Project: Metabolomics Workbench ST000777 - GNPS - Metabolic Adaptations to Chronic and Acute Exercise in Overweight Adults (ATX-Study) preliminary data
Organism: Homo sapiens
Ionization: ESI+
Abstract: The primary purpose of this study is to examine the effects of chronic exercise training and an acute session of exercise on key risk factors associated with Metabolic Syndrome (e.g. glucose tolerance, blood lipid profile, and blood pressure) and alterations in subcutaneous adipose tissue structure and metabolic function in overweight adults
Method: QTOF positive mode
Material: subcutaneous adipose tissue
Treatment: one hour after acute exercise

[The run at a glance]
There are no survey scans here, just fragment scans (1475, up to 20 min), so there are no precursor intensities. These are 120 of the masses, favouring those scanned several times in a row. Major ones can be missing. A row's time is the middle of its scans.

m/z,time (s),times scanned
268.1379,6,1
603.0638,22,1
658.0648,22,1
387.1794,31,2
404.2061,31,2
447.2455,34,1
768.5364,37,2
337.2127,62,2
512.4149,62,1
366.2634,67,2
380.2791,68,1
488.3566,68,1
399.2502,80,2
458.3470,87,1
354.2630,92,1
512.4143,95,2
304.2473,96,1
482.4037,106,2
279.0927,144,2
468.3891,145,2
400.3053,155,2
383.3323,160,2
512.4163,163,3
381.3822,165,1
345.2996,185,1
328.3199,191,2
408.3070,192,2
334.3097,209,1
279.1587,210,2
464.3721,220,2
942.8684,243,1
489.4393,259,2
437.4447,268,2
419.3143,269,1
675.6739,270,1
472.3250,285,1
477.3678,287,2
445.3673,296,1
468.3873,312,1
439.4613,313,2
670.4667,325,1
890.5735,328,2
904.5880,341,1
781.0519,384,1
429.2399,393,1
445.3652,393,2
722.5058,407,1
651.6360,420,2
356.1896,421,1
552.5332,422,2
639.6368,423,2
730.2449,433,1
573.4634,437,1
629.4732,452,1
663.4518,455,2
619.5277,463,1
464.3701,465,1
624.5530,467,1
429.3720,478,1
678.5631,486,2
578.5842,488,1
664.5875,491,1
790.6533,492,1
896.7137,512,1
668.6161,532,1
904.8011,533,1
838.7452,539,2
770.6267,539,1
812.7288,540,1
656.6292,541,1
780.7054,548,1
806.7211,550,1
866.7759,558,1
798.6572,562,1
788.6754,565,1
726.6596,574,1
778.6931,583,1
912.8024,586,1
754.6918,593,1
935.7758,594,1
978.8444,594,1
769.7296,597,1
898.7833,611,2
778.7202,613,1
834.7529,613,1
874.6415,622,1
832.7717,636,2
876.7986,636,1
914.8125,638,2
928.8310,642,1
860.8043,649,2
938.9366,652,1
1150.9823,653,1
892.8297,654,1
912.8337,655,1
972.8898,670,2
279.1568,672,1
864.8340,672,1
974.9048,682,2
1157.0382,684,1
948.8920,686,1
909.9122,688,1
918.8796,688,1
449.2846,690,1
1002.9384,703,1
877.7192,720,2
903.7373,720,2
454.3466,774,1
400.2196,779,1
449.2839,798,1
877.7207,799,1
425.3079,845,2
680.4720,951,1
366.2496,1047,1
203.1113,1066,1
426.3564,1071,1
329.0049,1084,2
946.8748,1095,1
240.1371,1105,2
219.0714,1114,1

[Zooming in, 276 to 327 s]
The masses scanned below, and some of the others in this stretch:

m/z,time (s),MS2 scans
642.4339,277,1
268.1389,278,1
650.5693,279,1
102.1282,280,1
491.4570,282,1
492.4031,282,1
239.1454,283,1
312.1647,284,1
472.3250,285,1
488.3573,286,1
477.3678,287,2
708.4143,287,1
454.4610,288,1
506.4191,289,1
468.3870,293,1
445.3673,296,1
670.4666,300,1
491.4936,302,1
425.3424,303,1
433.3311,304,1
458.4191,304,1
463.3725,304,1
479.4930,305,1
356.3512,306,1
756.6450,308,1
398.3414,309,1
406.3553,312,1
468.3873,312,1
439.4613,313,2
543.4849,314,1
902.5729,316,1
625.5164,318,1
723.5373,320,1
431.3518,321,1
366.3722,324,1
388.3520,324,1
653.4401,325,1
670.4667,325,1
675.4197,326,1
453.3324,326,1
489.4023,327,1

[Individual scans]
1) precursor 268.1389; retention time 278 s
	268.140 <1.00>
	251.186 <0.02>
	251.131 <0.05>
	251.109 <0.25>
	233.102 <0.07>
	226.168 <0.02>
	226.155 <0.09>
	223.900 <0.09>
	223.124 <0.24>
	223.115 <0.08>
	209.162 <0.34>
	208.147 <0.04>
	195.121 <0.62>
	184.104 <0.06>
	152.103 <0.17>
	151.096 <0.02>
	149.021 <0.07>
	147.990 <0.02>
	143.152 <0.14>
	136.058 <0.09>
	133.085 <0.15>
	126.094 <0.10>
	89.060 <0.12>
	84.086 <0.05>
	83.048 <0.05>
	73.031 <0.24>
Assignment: Neutral losses: H2O + NH3 to 233.102. Low-mass fragments fit 89.060 C4H9O2+. Possible markers: 89.060 (polyethylene glycol unit).

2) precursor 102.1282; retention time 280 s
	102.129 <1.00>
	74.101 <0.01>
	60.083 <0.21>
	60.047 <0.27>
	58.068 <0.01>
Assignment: Tentative composition C6H16N+.

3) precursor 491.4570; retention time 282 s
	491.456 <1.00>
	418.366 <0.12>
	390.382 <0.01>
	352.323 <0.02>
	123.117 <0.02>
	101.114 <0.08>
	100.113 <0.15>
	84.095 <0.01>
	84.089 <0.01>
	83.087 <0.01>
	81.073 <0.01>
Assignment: Tentatively CCCCCCCCCCCCCCCCCCC1CC(=O)N(C2CC(C)(C)NC(C)(C)C2)C1=O or a related isomer (C31H58N2O2, [M+H]+). (p = 0.70).
Assigned peaks:
491.456 C31H59N2O2+ precursor
418.366 C27H48NO2+ loss of C4H11N
352.323 C22H42NO2+ loss of C9H17N
123.117 C9H15+
100.113 C6H14N+

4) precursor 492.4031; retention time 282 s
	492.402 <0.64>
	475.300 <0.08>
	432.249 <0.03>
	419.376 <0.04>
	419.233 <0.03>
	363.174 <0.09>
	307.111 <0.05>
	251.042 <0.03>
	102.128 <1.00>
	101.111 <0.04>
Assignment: Tentative composition C30H54NO4+. This scan alone may not settle the call. (p = 0.80)

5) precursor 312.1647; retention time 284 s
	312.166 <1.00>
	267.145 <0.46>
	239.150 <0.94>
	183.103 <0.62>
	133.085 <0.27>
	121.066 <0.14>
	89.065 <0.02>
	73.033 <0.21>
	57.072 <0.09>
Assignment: Neutral losses: CH3NO to 267.145. Low-mass fragments fit 121.066 C8H9O+.

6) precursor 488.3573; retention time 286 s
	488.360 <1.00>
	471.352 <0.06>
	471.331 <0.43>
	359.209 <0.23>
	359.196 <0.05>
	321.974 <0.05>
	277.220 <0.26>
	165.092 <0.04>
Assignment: Tentative composition C26H50NO7+. This spectrum alone may not be enough to confirm it.

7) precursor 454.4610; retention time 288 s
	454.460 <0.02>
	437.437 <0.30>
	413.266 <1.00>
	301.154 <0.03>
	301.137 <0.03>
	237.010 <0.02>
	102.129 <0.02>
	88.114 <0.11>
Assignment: Tentative composition C29H60NO2+. Much of the strong signal is not assigned to this ion.

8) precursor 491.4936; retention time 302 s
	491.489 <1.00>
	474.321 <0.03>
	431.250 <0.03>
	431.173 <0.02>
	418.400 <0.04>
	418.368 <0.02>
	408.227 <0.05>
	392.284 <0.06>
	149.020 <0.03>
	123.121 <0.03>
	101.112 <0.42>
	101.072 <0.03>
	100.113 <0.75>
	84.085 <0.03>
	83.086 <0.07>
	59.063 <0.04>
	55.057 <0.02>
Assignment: Low-mass fragments fit 100.113 C6H14N+, 83.086 C6H11+.

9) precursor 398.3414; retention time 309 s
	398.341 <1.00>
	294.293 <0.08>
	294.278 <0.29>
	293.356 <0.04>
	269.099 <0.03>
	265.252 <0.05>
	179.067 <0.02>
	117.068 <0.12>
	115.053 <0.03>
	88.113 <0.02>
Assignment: The ion is C27H44NO+. (p = 1.00).
Assigned peaks:
398.341 C27H44NO+ precursor
294.278 C19H36NO+ loss of C8H8
265.252 C18H33O+ loss of C9H11N
88.113 C5H14N+
Structure candidates for C27H43NO [M+H]+, most likely first:
N-[(4-ethenylphenyl)methyl]octadec-9-enamide, C=Cc1ccc(CNC(=O)CCCCCCCC=CCCCCCCCC)cc1 (13%)
CCCCCCCCC=CCCCCCCCC(=O)NCC=Cc1ccccc1 (in silico) (3%)
other (84%)

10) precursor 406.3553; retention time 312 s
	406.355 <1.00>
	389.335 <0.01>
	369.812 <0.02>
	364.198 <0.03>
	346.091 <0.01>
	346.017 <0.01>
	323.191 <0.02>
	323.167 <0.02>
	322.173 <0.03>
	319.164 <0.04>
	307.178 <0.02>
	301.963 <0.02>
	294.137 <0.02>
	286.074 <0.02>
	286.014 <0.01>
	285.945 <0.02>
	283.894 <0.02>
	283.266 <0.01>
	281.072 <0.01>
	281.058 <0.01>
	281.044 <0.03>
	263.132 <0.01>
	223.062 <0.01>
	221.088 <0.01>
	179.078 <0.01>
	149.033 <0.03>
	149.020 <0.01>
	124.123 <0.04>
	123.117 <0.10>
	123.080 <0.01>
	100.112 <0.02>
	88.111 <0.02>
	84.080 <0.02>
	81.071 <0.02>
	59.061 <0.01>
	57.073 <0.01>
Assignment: Low-mass fragments fit 123.117 C9H15+, 100.112 C6H14N+, 88.111 C5H14N+, 84.080 C5H10N+, 81.071 C6H9+, 59.061 C2H7N2+. Possible markers: 84.080 (lysine or pipecolate immonium).

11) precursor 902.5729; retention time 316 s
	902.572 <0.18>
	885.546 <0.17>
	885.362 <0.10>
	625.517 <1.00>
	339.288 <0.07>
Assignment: Likely formula C47H81O13P ([M+NH4]+, ion C47H85NO13P+). (p = 1.00). Likely class: Glycerophospholipids.
Assigned peaks:
902.572 C47H85NO13P+ precursor
885.546 C47H82O13P+ loss of NH3
339.288 C21H39O3+

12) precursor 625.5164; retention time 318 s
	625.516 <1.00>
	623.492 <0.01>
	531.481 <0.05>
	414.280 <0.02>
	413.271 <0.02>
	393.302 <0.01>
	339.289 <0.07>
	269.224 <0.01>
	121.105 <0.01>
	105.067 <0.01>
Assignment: Tentative composition C41H69O4+.

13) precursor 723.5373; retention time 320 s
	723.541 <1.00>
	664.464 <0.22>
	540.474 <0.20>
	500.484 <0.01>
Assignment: Tentatively the lipid SM 34:2;O2 (C39H77N2O6P, [M+Na]+). (p = 0.55).
Assigned peaks:
723.541 C39H77N2NaO6P+ precursor
664.464 C36H68NNaO6P+ loss of C3H9N

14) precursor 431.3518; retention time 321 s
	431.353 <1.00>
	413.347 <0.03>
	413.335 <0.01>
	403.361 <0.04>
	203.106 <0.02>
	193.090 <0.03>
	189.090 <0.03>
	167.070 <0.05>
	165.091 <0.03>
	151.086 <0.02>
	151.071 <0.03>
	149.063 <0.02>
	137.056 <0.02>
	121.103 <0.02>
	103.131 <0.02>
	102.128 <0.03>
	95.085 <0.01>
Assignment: Tentative composition C28H47O3+. This scan alone may not settle the call.

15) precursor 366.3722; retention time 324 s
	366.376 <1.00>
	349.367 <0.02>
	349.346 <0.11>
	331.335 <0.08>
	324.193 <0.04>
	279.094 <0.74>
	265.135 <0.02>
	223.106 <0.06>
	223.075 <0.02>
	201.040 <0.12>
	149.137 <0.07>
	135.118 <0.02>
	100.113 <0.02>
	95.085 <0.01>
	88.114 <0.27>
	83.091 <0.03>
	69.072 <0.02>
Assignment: Neutral losses: NH3 to 349.346, H2O + NH3 to 331.335.

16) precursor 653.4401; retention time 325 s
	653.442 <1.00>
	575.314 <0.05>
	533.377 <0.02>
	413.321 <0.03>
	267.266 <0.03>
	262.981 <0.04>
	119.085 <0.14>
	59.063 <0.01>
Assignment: Tentative composition C40H61O7+. This ion alone may not settle the call. (p = 0.85).
Assigned peaks:
653.442 C40H61O7+ precursor
533.377 C39H49O+
413.321 C31H41+
119.085 C9H11+

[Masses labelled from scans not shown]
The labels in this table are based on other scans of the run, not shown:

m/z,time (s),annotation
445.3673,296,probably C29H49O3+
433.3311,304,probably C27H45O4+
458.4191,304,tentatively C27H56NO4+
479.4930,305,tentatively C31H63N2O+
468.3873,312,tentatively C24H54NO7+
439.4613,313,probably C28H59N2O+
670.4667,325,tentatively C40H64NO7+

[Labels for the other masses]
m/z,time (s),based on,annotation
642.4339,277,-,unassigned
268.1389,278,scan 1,unassigned
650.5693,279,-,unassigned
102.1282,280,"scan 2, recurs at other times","tentatively C6H16N+ (perhaps background, or a peak's tail)"
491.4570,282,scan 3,"tentatively CCCCCCCCCCCCCCCCCCC1CC(=O)N(C2CC(C)(C)NC(C)(C)C2)C1=O or an isomer, C31H58N2O2 [M+H]+, usually a lab contaminant"
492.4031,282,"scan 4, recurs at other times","tentatively C30H54NO4+ (perhaps background, or a peak's tail)"
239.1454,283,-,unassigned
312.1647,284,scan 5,unassigned
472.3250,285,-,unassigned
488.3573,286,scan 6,tentatively C26H50NO7+
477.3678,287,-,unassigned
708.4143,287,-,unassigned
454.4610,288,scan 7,tentatively C29H60NO2+ (the spectrum may be mixed)
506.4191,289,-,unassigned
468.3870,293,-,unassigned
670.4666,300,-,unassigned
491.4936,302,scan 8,unassigned
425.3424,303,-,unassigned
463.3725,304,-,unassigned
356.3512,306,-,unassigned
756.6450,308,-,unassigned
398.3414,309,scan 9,C27H44NO+
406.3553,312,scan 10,unassigned
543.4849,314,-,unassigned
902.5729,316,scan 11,probably C47H81O13P [M+NH4]+
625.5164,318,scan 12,tentatively C41H69O4+
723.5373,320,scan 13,"tentatively SM 34:2;O2, C39H77N2O6P [M+Na]+"
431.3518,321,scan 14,tentatively C28H47O3+
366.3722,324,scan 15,unassigned
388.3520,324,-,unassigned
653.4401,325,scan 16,tentatively C40H61O7+
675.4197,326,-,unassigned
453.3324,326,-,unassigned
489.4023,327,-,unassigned